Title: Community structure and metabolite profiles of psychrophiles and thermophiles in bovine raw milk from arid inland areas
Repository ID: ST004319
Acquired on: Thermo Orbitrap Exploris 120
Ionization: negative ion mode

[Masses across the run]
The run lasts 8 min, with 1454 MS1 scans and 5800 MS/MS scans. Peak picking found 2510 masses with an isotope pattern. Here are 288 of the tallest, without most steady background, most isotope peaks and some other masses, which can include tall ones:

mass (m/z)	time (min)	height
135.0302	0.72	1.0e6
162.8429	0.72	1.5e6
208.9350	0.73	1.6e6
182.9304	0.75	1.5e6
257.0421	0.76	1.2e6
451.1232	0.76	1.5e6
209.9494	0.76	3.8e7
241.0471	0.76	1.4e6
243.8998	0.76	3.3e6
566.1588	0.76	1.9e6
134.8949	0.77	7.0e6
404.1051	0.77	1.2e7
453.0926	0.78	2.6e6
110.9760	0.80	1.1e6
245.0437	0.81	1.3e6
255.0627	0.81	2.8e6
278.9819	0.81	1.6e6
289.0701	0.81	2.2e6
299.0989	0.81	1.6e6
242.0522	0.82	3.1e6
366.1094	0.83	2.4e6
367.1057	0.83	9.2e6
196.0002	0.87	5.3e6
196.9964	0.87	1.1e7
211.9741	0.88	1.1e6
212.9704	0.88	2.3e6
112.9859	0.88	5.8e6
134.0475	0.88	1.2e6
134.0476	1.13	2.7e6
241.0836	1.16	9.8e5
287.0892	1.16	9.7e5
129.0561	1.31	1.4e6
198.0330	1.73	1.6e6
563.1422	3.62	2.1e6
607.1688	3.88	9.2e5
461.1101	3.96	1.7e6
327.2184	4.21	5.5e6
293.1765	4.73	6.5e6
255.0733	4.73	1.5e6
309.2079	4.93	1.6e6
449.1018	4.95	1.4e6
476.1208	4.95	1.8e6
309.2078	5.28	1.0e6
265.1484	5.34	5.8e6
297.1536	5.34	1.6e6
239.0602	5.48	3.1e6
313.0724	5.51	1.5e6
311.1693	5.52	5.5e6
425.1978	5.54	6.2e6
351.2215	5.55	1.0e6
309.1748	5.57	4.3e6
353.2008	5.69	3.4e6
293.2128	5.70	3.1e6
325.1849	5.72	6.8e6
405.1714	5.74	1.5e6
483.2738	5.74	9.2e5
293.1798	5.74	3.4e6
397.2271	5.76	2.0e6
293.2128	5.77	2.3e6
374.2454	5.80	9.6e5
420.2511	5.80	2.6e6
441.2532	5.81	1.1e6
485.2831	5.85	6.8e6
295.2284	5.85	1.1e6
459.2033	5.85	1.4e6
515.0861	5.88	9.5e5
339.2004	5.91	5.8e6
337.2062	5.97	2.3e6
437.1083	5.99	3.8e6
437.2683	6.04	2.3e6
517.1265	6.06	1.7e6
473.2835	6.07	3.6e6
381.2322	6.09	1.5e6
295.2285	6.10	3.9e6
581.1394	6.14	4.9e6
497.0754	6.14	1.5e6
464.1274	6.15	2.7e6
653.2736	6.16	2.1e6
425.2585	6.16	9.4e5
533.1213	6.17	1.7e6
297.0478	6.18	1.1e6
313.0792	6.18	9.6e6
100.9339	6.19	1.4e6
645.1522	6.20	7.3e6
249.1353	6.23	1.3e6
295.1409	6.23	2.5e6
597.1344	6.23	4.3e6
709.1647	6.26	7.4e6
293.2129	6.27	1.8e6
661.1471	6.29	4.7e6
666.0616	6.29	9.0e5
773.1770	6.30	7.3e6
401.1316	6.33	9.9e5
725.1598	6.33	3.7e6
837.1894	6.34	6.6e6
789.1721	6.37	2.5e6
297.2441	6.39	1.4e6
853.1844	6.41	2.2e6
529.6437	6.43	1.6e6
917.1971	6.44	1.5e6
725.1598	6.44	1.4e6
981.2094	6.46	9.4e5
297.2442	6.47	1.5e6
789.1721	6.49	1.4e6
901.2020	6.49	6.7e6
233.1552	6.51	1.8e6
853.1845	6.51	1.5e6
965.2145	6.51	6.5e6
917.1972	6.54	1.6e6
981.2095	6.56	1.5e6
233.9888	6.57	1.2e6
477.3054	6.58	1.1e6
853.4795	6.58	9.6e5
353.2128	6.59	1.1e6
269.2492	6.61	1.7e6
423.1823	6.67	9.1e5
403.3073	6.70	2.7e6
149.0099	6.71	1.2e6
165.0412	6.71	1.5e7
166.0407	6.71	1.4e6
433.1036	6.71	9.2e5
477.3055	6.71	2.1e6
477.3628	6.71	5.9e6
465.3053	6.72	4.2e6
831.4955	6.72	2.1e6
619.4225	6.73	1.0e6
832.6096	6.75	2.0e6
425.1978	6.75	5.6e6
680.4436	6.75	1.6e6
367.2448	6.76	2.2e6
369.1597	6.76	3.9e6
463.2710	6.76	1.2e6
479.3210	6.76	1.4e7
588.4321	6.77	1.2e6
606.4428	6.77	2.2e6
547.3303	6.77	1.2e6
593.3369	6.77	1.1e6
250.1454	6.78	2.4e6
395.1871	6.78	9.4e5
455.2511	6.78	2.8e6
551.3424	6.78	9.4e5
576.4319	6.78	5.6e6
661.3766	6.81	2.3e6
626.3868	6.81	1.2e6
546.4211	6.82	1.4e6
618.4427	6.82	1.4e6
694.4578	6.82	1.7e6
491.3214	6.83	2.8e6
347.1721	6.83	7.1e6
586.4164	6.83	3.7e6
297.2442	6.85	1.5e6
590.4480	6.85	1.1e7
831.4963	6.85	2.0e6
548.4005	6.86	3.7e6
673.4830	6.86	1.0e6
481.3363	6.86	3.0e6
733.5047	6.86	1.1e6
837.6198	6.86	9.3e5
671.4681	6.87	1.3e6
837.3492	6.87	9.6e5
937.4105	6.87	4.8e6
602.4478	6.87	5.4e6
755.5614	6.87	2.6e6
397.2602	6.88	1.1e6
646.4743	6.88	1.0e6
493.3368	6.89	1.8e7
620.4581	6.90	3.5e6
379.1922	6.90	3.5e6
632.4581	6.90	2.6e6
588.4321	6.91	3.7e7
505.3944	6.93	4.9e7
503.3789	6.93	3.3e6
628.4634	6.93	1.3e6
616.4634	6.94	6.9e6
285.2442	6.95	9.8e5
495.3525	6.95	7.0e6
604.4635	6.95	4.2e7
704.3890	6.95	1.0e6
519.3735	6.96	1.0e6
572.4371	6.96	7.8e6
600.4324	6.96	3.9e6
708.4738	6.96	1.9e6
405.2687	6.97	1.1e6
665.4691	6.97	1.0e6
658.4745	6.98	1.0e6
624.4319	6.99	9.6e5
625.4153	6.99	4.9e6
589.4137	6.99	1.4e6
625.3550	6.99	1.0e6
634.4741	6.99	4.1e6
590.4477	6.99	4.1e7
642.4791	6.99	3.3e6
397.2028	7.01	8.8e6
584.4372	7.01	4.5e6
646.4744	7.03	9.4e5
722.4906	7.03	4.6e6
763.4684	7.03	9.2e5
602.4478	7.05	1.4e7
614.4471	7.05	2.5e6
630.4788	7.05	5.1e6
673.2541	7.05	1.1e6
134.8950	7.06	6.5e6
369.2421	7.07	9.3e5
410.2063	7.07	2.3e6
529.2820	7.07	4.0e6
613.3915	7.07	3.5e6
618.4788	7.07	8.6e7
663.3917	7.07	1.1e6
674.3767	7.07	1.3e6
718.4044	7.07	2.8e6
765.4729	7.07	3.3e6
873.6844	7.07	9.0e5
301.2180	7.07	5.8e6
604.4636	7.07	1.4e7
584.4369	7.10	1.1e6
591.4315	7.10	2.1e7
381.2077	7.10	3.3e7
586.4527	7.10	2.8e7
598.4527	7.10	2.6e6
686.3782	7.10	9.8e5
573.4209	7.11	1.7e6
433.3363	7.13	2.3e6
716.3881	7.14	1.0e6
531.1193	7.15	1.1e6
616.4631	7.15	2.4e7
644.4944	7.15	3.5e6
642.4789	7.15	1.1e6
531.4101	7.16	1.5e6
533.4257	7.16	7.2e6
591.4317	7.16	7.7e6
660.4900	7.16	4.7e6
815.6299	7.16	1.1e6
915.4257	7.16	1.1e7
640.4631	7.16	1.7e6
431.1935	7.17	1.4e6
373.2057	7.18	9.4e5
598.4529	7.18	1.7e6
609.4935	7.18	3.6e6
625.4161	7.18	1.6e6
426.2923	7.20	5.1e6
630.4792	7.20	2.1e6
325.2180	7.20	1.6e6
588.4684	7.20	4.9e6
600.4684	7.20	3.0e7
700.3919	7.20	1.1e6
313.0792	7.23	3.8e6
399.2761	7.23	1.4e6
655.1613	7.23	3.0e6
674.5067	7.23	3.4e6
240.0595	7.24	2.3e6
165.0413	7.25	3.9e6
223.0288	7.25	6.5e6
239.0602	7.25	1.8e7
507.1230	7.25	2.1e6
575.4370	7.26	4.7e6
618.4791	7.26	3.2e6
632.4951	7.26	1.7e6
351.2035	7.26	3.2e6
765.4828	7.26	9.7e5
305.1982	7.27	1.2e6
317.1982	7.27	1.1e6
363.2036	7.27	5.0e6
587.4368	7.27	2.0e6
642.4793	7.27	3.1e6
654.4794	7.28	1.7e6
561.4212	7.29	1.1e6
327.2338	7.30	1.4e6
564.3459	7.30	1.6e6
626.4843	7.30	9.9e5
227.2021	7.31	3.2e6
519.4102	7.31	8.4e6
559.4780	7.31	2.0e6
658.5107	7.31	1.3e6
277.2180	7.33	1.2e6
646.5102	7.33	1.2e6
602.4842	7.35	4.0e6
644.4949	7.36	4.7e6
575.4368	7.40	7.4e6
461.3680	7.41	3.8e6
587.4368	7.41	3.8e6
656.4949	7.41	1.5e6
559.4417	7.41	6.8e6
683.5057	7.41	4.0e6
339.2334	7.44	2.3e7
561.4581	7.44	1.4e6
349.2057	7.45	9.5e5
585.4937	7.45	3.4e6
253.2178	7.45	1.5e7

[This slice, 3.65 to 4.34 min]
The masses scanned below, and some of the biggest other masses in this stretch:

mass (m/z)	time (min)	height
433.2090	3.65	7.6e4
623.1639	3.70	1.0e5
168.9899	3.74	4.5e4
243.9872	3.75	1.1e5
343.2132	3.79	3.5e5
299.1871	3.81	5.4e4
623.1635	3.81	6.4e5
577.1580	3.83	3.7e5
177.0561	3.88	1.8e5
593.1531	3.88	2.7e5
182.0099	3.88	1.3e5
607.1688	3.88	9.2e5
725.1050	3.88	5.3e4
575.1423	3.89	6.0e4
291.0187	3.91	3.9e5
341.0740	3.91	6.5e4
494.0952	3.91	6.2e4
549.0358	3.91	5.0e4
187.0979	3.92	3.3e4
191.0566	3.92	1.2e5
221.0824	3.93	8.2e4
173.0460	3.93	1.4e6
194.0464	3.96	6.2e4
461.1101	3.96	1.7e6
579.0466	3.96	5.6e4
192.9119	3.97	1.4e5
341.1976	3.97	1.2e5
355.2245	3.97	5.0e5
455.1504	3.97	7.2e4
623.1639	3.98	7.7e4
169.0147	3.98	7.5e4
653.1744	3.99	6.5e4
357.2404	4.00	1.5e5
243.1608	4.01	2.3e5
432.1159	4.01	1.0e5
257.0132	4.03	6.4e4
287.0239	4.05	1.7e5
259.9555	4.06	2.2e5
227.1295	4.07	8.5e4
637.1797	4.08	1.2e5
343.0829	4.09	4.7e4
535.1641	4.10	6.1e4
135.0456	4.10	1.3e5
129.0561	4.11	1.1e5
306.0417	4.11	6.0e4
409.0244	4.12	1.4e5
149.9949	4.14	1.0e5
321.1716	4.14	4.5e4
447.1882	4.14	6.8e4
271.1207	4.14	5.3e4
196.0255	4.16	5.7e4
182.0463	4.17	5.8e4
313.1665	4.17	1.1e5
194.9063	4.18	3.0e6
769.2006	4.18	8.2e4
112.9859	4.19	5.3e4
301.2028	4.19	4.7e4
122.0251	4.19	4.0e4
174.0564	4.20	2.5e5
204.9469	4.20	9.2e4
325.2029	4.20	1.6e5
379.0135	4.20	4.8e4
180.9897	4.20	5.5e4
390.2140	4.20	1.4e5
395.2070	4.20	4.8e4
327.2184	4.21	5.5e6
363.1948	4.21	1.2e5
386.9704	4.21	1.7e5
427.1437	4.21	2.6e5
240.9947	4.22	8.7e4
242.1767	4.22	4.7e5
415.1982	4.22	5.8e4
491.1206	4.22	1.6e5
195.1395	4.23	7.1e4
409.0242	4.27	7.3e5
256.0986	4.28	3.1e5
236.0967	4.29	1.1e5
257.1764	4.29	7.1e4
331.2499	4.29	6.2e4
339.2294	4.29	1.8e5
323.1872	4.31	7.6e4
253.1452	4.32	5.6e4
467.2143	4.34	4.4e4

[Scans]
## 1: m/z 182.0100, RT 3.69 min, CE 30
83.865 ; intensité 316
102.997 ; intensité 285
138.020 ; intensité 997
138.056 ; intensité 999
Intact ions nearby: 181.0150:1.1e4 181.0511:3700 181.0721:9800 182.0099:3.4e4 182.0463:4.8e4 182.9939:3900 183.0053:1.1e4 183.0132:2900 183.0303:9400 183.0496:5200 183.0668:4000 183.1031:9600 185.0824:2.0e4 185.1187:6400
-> Ion C7H4NO5-, likely [M-H]- of C7H5NO5; structure open. Some main peaks are unassigned, so the spectrum may be mixed. The spectrum may be mixed.

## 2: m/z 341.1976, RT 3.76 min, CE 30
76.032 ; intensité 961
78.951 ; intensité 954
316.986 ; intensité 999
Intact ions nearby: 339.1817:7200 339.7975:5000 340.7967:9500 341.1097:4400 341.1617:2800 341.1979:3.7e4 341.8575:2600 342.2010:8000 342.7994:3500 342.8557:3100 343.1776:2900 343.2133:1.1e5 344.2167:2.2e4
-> Ion formula probably C18H29O6-. A better scan would help confirm this. Some main peaks are unassigned, so the spectrum may be mixed.

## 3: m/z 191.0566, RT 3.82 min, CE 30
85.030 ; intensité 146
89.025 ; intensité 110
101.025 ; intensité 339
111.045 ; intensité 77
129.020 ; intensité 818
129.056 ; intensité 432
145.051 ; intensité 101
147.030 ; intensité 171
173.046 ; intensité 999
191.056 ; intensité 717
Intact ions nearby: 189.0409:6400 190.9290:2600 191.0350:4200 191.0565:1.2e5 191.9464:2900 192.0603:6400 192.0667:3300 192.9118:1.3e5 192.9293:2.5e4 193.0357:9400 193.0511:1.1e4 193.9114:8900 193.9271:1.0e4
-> The ion is C7H11O6-. Confidence 1.00.
Annotated peaks:
  85.030: C4H5O2-
  89.025: C3H5O3-
  101.025: C4H5O3-
  111.045: C6H7O2-
  129.020: C5H5O4-
  129.056: C6H9O3-
  145.051: C6H9O4-
  147.030: C5H7O5-
  173.046: C7H9O5-
  191.056: C7H11O6- precursor

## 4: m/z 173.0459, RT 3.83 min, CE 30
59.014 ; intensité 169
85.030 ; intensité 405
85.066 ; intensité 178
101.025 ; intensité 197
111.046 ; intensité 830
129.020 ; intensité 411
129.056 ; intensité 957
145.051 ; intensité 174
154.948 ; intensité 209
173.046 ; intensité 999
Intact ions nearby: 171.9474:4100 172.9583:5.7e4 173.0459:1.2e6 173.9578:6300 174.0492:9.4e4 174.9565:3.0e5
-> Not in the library, but it fragments like 3-Hydroxyglutaric acid (O=C(O)CC(O)CC(=O)O) offset by +26.0157 = +C2H2. Likely C7H10O5, observed as [M-H]-. The link is tentative.
Annotated peaks:
  59.014: C2H3O2-
  85.030: C4H5O2-
  101.025: C4H5O3-
  111.046: C6H7O2-
  129.020: C5H5O4-
  129.056: C6H9O3-
  173.046: C7H9O5- precursor

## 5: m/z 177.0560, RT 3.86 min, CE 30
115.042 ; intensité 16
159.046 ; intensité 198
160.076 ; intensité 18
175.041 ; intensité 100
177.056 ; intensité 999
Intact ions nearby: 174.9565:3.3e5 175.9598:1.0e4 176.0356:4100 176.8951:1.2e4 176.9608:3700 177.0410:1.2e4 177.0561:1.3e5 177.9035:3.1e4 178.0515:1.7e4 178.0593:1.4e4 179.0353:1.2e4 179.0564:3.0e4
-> Ion C10H9O3-, likely [M-H]- of C10H10O3; structure open. Confidence 0.90.
Candidates for C10H10O3 [M-H]-, with the chance of each:
  1a,2,7,7a-tetrahydronaphtho[2,3-b]oxirene-2,7-diol, OC1c2ccccc2C(O)C2OC12, p=0.04
  Isosclerone, O=C1CCC(O)c2cccc(O)c21, p=0.03
  1,2-Dihydroxy-3,4-epoxy-1,2,3,4-tetrahydronaphthalene, OC1c2ccccc2C2OC2C1O, p=0.03
  something else, p=0.90
Annotated peaks:
  159.046: C10H7O2-
  177.056: C10H9O3- precursor

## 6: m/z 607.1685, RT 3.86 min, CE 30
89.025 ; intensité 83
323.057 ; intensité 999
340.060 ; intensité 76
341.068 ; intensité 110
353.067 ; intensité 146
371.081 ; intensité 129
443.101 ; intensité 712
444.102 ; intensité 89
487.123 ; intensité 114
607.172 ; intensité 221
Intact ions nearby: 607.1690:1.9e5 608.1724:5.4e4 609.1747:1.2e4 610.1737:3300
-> [M-H]- of C28H32O15; a weak lead is 2''-O-rhamnosylscoparin, COc1cc(-c2cc(=O)c3c(O)cc(O)c(C4OC(CO)C(O)C(O)C4OC4OC(C)C(O)C(O)C4O)c3o2)ccc1O or something close to it. Confidence 0.52.
Annotated peaks:
  89.025: C3H5O3-
  323.057: C18H11O6-
  341.068: C18H13O7-
  353.067: C19H13O7-
  443.101: C22H19O10-
  607.172: C28H31O15- precursor

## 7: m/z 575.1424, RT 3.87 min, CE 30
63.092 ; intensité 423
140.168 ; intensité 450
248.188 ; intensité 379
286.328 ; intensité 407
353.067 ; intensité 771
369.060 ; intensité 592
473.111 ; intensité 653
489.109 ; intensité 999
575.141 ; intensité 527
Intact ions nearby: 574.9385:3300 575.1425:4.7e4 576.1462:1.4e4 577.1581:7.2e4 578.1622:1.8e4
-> Ion C27H27O14-, likely [M-H]- of C27H28O14; structure open. Some main peaks are unassigned, so the spectrum may be mixed.

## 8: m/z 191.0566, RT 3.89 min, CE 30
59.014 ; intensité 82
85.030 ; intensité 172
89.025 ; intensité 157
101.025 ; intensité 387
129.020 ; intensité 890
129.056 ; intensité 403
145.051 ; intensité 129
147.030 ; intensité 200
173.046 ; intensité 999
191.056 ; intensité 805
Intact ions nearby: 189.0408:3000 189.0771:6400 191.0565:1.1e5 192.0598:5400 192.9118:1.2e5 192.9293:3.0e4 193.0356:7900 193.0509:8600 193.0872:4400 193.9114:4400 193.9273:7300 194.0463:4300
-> The ion is C7H11O6-. Confidence 1.00.
Annotated peaks:
  59.014: C2H3O2-
  85.030: C4H5O2-
  89.025: C3H5O3-
  101.025: C4H5O3-
  129.020: C5H5O4-
  129.056: C6H9O3-
  145.051: C6H9O4-
  147.030: C5H7O5-
  173.046: C7H9O5-
  191.056: C7H11O6- precursor

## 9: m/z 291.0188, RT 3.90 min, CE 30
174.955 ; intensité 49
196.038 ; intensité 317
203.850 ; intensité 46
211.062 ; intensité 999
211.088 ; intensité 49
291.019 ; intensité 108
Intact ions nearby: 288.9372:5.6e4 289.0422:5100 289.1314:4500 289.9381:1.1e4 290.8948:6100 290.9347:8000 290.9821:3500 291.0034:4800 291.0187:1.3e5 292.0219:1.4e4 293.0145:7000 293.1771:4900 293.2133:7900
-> Ion C10H11O8S-, likely [M-H]- of C10H12O8S; structure open. Confidence 0.75.
Candidates for C10H12O8S [M-H]-, with the chance of each:
  2-[2-hydroxy-4-methoxy-3-(sulfooxy)phenyl]propanoic acid, COc1ccc(C(C)C(=O)O)c(O)c1OS(=O)(=O)O, p=0.14
  something else, p=0.86
Annotated peaks:
  196.038: C9H8O5-•
  211.062: C10H11O5-
  291.019: C10H11O8S- precursor

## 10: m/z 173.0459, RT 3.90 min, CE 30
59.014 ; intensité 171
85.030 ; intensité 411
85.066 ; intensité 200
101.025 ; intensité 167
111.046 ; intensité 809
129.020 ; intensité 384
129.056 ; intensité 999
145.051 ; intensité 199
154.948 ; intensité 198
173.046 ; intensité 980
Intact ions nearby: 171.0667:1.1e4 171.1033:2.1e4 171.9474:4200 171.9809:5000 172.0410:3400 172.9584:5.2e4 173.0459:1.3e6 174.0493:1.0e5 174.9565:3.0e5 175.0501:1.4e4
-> The ion is C7H9O5-. Confidence 1.00.
Annotated peaks:
  59.014: C2H3O2-
  85.030: C4H5O2-
  85.066: C5H9O-
  101.025: C4H5O3-
  111.046: C6H7O2-
  129.020: C5H5O4-
  129.056: C6H9O3-
  145.051: C6H9O4-
  173.046: C7H9O5- precursor

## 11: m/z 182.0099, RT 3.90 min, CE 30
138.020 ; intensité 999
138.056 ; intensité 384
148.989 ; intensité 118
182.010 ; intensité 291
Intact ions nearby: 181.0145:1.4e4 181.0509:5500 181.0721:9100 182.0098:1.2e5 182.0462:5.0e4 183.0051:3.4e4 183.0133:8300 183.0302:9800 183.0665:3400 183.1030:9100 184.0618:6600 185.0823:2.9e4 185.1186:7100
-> Ion C7H4NO5-, likely [M-H]- of C7H5NO5; structure open. Confidence 0.97.
Candidates for C7H5NO5 [M-H]-, with the chance of each:
  4-hydroxy-3-nitrobenzoic acid, O=C(O)c1ccc(O)c([N+](=O)[O-])c1, p=0.16
  5-Nitrosalicylic acid, O=C(O)c1cc([N+](=O)[O-])ccc1O, p=0.09
  something else, p=0.75
Annotated peaks:
  138.020: C6H4NO3-
  182.010: C7H4NO5- precursor

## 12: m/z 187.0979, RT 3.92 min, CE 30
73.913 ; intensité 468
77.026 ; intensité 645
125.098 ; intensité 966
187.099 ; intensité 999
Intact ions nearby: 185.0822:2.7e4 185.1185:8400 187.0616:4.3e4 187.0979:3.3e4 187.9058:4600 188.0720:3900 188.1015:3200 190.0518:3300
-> Ion C9H15O4-, likely [M-H]- of C9H16O4; structure open. The spectrum may be mixed.

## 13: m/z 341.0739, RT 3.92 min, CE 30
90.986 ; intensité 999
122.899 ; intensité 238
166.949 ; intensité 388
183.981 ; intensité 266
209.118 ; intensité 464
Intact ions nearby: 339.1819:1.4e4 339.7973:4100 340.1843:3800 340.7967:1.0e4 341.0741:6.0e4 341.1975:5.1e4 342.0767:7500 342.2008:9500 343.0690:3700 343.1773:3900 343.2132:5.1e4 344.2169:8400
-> Reads as inorganic or metal-containing ion. Confidence 0.65. The spectrum may be mixed.

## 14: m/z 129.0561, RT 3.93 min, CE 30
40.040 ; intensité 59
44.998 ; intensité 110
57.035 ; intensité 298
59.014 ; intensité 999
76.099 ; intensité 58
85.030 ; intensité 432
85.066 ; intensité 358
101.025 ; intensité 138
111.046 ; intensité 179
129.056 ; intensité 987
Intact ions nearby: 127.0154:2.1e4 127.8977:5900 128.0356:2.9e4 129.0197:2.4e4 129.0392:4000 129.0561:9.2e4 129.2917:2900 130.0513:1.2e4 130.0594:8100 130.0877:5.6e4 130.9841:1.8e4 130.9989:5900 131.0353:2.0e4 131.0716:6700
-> The ion is C6H9O3-. Confidence 1.00.
Annotated peaks:
  44.998: CHO2-
  57.035: C3H5O-
  59.014: C2H3O2-
  85.030: C4H5O2-
  85.066: C5H9O-
  101.025: C4H5O3-
  111.046: C6H7O2-
  129.056: C6H9O3- precursor

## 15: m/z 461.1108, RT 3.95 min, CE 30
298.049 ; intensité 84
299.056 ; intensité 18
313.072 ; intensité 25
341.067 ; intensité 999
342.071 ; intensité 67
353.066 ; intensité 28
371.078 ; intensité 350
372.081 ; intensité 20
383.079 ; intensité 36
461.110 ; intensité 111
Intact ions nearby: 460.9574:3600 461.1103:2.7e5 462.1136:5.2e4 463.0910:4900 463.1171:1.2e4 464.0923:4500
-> Ion C22H21O11-, likely [M-H]- of C22H22O11; structure open. Confidence 1.00.
Candidates for C22H22O11 [M-H]-, with the chance of each:
  Isoscoparin, COc1cc(-c2cc(=O)c3c(O)c(C4OC(CO)C(O)C(O)C4O)c(O)cc3o2)ccc1O, p=0.07
  Scoparin, COc1cc(-c2cc(=O)c3c(O)cc(O)c(C4OC(CO)C(O)C(O)C4O)c3o2)ccc1O, p=0.03
  something else, p=0.90
Annotated peaks:
  341.067: C18H13O7-
  371.078: C19H15O8-
  461.110: C22H21O11- precursor

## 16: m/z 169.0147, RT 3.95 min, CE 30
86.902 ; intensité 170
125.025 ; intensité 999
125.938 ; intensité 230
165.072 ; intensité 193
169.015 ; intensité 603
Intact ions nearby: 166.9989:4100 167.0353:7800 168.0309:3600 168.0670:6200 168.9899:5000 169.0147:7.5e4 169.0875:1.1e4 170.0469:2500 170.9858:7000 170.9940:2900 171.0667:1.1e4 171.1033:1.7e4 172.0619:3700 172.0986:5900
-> Ion C7H5O5-, likely [M-H]- of C7H6O5; structure open. Confidence 0.94.
Annotated peaks:
  125.025: C6H5O3-
  169.015: C7H5O5- precursor

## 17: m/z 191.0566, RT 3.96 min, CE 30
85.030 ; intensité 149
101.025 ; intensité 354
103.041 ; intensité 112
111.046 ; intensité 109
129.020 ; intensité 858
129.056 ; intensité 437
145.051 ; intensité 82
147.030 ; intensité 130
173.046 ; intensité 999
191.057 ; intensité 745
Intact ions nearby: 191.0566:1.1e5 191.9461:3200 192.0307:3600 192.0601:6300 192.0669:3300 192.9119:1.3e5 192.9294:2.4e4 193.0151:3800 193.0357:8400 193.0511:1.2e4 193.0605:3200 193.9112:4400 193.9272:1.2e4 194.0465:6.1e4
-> The ion is C7H11O6-. Confidence 1.00.
Annotated peaks:
  85.030: C4H5O2-
  101.025: C4H5O3-
  103.041: C4H7O3-
  111.046: C6H7O2-
  129.020: C5H5O4-
  129.056: C6H9O3-
  145.051: C6H9O4-
  147.030: C5H7O5-
  173.046: C7H9O5-
  191.057: C7H11O6- precursor

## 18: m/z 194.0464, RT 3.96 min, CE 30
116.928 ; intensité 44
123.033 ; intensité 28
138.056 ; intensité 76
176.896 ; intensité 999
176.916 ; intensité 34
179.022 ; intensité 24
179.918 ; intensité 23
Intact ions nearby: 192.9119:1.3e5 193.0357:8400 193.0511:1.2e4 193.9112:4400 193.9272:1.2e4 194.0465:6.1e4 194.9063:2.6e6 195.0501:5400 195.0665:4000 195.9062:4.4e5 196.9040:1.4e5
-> The ion is C9H8NO4-. Possibly formed in the source. Some main peaks are unassigned, so the spectrum may be mixed.

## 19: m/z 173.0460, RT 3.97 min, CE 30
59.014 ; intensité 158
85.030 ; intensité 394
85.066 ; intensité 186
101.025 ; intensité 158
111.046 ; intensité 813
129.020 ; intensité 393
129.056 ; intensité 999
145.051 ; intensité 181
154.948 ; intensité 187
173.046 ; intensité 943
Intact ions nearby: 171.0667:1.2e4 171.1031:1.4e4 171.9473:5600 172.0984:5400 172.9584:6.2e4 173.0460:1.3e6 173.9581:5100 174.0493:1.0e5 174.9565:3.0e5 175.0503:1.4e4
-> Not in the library, but it fragments like 3-Hydroxyglutaric acid (O=C(O)CC(O)CC(=O)O) offset by +26.0157 = +C2H2. That gives C7H10O5 ([M-H]-). The formula is firmer than the structure.
Annotated peaks:
  59.014: C2H3O2-
  85.030: C4H5O2-
  85.066: C5H9O-
  101.025: C4H5O3-
  111.046: C6H7O2-
  129.020: C5H5O4-
  129.056: C6H9O3-
  173.046: C7H9O5- precursor

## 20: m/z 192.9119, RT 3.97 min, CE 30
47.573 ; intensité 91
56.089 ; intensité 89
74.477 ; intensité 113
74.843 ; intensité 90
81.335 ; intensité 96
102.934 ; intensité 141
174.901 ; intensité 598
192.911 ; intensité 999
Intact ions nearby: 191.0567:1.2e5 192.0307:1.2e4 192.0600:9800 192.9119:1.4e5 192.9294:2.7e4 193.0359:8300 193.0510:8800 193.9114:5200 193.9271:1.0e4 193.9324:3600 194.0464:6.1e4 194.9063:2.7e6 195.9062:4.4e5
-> Reads as inorganic or metal-containing ion. A better scan would help confirm this. Confidence 0.78.

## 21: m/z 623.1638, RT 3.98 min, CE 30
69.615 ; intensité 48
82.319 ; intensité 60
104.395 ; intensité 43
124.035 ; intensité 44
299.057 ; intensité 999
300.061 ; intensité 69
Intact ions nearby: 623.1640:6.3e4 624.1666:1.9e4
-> Ion C28H31O16-, likely [M-H]- of C28H32O16; structure open. Confidence 0.78.
Candidates for C28H32O16 [M-H]-, with the chance of each:
  C-7-Mpap, COc1cc(-c2cc(=O)c3c(O)cc(OC4OC(CO)C(O)C(O)C4OC4OC(CO)C(O)C(O)C4O)cc3o2)ccc1O, p=0.28
  Tectorigenin 7-O-gentiobioside, COc1c(OC2OC(COC3OC(CO)C(O)C(O)C3O)C(O)C(O)C2O)cc2occ(-c3ccc(O)cc3)c(=O)c2c1O, p=0.10
  COc1cc(O)c2c(=O)cc(-c3ccc(OC4OC(COC5OC(CO)C(O)C(O)C5O)C(O)C(O)C4O)c(O)c3)oc2c1, p=0.06
  Xanthorin 8-O-gentiobioside, COc1cc(OC2OC(COC3OC(CO)C(O)C(O)C3O)C(O)C(O)C2O)c2c(c1O)C(=O)c1cc(C)cc(O)c1C2=O, p=0.05
  something else, p=0.51
Annotated peaks:
  299.057: C16H11O6-

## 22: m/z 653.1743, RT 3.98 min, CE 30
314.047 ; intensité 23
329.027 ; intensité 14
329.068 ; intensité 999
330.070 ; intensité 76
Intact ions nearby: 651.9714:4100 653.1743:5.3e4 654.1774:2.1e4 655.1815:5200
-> [M-H]- of C29H34O17; a weak lead is COc1cc2occ(-c3ccc(OC4OC(COC5OC(CO)C(O)C(O)C5O)C(O)C(O)C4O)c(O)c3)c(=O)c2c(OC)c1O or something close to it. Confidence 0.51.
Annotated peaks:
  329.068: C17H13O7-

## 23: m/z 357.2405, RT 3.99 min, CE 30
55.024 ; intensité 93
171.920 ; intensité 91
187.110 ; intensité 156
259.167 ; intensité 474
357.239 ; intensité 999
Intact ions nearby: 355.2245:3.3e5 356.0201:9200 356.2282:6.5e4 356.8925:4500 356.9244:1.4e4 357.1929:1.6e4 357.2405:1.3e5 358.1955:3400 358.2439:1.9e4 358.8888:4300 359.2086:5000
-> Ion formula probably C18H33N2O5-. Confidence 0.79.
Annotated peaks:
  187.110: C8H15N2O3-
  259.167: C12H23N2O4-
  357.239: C18H33N2O5- precursor

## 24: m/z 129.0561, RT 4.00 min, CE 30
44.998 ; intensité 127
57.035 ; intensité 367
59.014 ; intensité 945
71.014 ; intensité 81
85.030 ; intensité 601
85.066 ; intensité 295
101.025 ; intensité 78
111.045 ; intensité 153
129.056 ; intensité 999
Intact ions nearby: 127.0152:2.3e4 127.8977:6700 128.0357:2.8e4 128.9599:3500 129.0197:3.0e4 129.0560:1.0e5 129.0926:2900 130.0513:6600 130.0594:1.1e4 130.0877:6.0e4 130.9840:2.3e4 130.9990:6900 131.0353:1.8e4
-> The ion is C6H9O3-. Confidence 1.00.
Annotated peaks:
  44.998: CHO2-
  57.035: C3H5O-
  59.014: C2H3O2-
  71.014: C3H3O2-
  85.030: C4H5O2-
  85.066: C5H9O-
  101.025: C4H5O3-
  111.045: C6H7O2-
  129.056: C6H9O3- precursor

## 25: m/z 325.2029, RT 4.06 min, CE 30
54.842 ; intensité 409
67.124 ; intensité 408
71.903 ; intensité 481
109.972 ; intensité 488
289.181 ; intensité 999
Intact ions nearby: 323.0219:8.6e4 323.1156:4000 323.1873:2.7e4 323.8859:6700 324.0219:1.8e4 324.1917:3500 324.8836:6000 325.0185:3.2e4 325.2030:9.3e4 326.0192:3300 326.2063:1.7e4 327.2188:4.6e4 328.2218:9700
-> Ion C18H29O5-, likely [M-H]- of C18H30O5; structure open. Some main peaks are unassigned, so the spectrum may be mixed.

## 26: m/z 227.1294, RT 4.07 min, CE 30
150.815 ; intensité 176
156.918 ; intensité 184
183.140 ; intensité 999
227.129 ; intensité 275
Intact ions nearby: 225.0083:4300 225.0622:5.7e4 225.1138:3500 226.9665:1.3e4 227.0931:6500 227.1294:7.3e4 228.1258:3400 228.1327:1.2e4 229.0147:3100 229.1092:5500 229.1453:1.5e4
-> Ion C12H19O4-, likely [M-H]- of C12H20O4; structure open. Confidence 0.88.
Annotated peaks:
  183.140: C11H19O2-
  227.129: C12H19O4- precursor

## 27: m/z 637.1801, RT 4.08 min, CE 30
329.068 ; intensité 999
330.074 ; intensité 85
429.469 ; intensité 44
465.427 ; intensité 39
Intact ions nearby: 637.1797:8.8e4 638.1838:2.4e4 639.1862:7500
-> Ion C29H33O16-, likely [M-H]- of C29H34O16; structure open. Confidence 0.76. Likely class: Flavonoids.
Candidates for C29H34O16 [M-H]-, with the chance of each:
  tricin 7-O-neohesperidoside, COc1cc(-c2cc(=O)c3c(O)cc(OC4OC(CO)C(O)C(O)C4OC4OC(C)C(O)C(O)C4O)cc3o2)cc(OC)c1O, p=0.14
  Ombuoside, COc1cc(O)c2c(=O)c(OC3OC(COC4OC(C)C(O)C(O)C4O)C(O)C(O)C3O)c(-c3ccc(OC)c(O)c3)oc2c1, p=0.07
  Rhamnazin 3-rutinoside, COc1cc(O)c2c(=O)c(OC3OC(COC4OC(C)C(O)C(O)C4O)C(O)C(O)C3O)c(-c3ccc(O)c(OC)c3)oc2c1, p=0.05
  COc1cc(-c2oc3cc(OC4OC(COC5OC(C)C(O)C(O)C5O)C(O)C(O)C4O)cc(O)c3c(=O)c2OC)ccc1O, p=0.03
  Demethoxycentaureidin 7-O-rutinoside, COc1cc(-c2cc(=O)c3c(O)c(OC)c(OC4OC(COC5OC(C)C(O)C(O)C5O)C(O)C(O)C4O)cc3o2)ccc1O, p=0.03
  something else, p=0.68
Annotated peaks:
  329.068: C17H13O7-

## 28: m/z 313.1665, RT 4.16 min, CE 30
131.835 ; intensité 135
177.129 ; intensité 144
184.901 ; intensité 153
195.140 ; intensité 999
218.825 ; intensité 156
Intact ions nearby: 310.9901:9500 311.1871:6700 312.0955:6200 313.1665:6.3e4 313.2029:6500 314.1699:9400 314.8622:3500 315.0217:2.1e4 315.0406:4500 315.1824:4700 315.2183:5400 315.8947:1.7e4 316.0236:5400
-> The ion is C16H25O6-. Confidence 0.97.
Annotated peaks:
  177.129: C12H17O-
  195.140: C12H19O2-

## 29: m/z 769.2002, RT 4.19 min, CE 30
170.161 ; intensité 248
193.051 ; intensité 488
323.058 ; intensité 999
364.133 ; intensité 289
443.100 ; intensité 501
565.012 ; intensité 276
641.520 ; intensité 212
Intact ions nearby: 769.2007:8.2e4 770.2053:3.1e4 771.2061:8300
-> Ion C37H37O18-, likely [M-H]- of C37H38O18; structure open. Confidence 0.82.
Candidates for C37H38O18 [M-H]-, with the chance of each:
  Isoscoparin 2''-(6-(E)-p-coumaroylglucoside), COc1cc(-c2cc(=O)c3c(O)c(C4OC(CO)C(O)C(O)C4OC4OC(COC(=O)C=Cc5ccc(O)cc5)C(O)C(O)C4O)c(O)cc3o2)ccc1O, p=0.46
  something else, p=0.54
Annotated peaks:
  193.051: C10H9O4-
  364.133: C22H20O5-•
  443.100: C22H19O10-
  565.012: C22H13O18-

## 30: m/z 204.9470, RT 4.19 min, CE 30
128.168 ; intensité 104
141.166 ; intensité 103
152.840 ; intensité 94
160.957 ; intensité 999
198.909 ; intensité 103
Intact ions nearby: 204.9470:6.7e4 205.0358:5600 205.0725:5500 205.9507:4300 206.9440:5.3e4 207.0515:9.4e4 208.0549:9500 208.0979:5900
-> Ion C7H3Cl2O3-, likely [M-H]- of C7H4Cl2O3; structure open. Confidence 0.98. Likely class: Benzene and substituted derivatives.
Candidates for C7H4Cl2O3 [M-H]-, with the chance of each:
  3,5-Dichlorosalicylic acid, O=C(O)c1cc(Cl)cc(Cl)c1O, p=0.36
  3,5-Dichloro-4-hydroxybenzoic acid, O=C(O)c1cc(Cl)c(O)c(Cl)c1, p=0.13
  something else, p=0.51
Annotated peaks:
  160.957: C6H3Cl2O-

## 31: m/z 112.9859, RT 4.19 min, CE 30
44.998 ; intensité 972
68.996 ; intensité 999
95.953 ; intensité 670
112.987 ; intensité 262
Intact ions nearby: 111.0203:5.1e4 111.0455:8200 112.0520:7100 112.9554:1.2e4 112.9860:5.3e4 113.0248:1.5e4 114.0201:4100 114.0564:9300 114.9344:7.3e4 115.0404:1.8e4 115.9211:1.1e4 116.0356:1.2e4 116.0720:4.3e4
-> [M-H]- of C2HF3O2; best candidate, uncertain: Trifluoroacetic acid, O=C(O)C(F)(F)F. Some main peaks are unassigned, so the spectrum may be mixed.

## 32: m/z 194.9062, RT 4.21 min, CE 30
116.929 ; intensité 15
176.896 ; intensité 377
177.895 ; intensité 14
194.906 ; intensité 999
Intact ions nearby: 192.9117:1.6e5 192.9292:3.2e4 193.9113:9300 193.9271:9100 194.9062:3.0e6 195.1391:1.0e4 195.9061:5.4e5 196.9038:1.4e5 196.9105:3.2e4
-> Reads as inorganic or metal-containing ion. Confidence 0.80.

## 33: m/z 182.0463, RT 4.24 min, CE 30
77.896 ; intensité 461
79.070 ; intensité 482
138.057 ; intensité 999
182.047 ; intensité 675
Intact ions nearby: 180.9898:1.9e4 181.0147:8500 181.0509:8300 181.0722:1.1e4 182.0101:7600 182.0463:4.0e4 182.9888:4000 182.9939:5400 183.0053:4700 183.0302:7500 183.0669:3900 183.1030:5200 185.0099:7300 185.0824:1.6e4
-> Ion C8H8NO4-, likely [M-H]- of C8H9NO4; structure open. Confidence 0.76.
Annotated peaks:
  138.057: C7H8NO2-
  182.047: C8H8NO4- precursor

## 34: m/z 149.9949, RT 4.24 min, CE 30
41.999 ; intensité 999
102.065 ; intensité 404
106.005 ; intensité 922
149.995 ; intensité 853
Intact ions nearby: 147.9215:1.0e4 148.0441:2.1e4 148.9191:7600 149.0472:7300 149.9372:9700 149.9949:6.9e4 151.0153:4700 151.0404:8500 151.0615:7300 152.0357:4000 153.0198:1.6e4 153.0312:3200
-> Ion formula probably C5N3O3-.

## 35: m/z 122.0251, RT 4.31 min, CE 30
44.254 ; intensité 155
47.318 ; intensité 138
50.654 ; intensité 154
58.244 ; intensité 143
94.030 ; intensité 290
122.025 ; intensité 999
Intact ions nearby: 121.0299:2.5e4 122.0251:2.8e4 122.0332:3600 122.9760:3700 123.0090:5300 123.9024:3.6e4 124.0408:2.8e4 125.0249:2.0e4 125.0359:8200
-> The ion is C6H4NO2-. A better scan would help confirm this.

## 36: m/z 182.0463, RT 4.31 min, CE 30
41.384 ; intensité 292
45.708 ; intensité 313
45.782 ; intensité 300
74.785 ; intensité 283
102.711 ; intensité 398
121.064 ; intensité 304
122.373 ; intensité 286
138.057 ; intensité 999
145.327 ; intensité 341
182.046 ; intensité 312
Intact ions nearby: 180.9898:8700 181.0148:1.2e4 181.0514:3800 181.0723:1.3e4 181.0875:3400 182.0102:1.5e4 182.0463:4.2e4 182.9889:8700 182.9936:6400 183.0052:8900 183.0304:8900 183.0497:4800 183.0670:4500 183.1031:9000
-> Ion C8H8NO4-, likely [M-H]- of C8H9NO4; structure open. Some main peaks are unassigned, so the spectrum may be mixed.

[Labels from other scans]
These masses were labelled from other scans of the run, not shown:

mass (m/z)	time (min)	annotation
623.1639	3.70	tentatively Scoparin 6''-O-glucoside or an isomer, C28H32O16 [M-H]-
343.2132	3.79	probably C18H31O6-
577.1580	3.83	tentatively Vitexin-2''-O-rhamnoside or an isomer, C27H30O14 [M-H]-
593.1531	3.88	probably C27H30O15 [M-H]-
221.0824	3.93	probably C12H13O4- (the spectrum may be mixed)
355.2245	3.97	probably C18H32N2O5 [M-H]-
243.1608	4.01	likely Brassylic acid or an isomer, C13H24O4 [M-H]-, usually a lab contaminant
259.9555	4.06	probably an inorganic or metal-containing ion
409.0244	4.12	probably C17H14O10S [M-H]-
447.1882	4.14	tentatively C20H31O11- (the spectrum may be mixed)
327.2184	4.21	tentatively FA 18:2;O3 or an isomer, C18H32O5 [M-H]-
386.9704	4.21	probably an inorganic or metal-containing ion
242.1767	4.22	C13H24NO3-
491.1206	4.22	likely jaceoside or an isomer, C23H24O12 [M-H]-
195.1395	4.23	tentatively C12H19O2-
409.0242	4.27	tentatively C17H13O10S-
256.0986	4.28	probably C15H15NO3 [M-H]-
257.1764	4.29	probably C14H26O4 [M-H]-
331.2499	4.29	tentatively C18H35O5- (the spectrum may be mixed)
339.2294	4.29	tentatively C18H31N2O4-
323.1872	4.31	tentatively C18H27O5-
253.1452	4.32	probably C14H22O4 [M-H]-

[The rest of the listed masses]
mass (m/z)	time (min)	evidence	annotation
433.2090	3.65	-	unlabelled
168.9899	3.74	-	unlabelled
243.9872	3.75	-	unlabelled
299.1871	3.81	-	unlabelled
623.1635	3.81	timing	probably [M+HCOO]- of the molecule that gives 577.1580 (tentatively Vitexin-2''-O-rhamnoside or an isomer)
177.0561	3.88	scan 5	probably C10H10O3 [M-H]-
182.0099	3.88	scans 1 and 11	probably C7H5NO5 [M-H]- (the spectrum may be mixed)
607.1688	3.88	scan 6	tentatively 2''-O-rhamnosylscoparin or an isomer, C28H32O15 [M-H]-
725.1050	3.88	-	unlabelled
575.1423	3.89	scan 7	probably C27H28O14 [M-H]- (the spectrum may be mixed)
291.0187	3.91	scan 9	probably C10H12O8S [M-H]-
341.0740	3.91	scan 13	probably an inorganic or metal-containing ion
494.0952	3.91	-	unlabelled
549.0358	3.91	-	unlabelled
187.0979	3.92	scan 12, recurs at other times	probably C9H16O4 [M-H]- (the spectrum may be mixed) (perhaps background, or a peak's tail)
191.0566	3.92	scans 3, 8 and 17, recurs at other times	C7H11O6- (perhaps background, or a peak's tail)
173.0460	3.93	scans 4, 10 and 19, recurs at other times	probably C7H10O5 [M-H]- (perhaps background, or a peak's tail)
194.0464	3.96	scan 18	probably C9H8NO4- (the spectrum may be mixed)
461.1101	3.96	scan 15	probably C22H22O11 [M-H]-
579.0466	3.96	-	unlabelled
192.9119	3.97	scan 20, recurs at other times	probably an inorganic or metal-containing ion (perhaps background, or a peak's tail)
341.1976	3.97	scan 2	tentatively C18H29O6- (the spectrum may be mixed)
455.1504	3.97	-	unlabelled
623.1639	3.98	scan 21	probably C28H32O16 [M-H]-
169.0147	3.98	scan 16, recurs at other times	probably C7H6O5 [M-H]- (perhaps background, or a peak's tail)
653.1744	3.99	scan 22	tentatively COc1cc2occ(-c3ccc(OC4OC(COC5OC(CO)C(O)C(O)C5O)C(O)C(O)C4O)c(O)c3)c(=O)c2c(OC)c1O or an isomer, C29H34O17 [M-H]-
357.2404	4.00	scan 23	tentatively C18H33N2O5-
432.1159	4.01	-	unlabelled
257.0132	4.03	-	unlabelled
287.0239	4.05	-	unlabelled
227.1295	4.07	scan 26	probably C12H20O4 [M-H]-
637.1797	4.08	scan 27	probably C29H34O16 [M-H]-
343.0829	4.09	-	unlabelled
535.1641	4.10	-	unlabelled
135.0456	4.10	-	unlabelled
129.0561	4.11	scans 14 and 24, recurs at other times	C6H9O3- (perhaps background, or a peak's tail)
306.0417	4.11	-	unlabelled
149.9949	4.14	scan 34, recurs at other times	tentatively C5N3O3- (perhaps background, or a peak's tail)
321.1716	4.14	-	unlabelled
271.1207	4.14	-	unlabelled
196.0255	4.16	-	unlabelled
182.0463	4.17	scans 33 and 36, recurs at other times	probably C8H9NO4 [M-H]- (perhaps background, or a peak's tail)
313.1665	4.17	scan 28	C16H25O6-
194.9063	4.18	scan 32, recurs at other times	probably an inorganic or metal-containing ion (perhaps background, or a peak's tail)
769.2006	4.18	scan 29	probably C37H38O18 [M-H]-
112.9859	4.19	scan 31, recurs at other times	tentatively Trifluoroacetic acid, C2HF3O2 [M-H]- (the spectrum may be mixed), usually a lab contaminant (perhaps background, or a peak's tail)
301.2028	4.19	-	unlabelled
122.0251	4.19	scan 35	probably C6H4NO2-
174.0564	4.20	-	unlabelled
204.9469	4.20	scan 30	probably C7H4Cl2O3 [M-H]-
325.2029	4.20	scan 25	probably C18H30O5 [M-H]- (the spectrum may be mixed)
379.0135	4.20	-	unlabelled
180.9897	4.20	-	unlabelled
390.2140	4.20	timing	probably [M+NO3]- of the molecule that gives 327.2184 (tentatively FA 18:2;O3 or an isomer)
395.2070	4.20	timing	probably [M-H+HCOONa]- of the molecule that gives 327.2184 (tentatively FA 18:2;O3 or an isomer)
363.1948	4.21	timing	probably [M+Cl]- of the molecule that gives 327.2184 (tentatively FA 18:2;O3 or an isomer)
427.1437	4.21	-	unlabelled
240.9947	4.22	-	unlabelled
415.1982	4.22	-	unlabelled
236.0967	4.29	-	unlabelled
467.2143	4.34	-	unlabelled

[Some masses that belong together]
- At 3.83 min, 2 masses probably come from one molecule, tentatively Vitexin-2''-O-rhamnoside or an isomer (C27H30O14): 577.1580 [M-H]- and 623.1635 [M+HCOO]-.
- At 4.21 min, 4 masses probably come from one molecule, tentatively FA 18:2;O3 or an isomer (C18H32O5): 327.2184 [M-H]-, 363.1948 [M+Cl]-, 390.2140 [M+NO3]- and 395.2070 [M-H+HCOONa]-.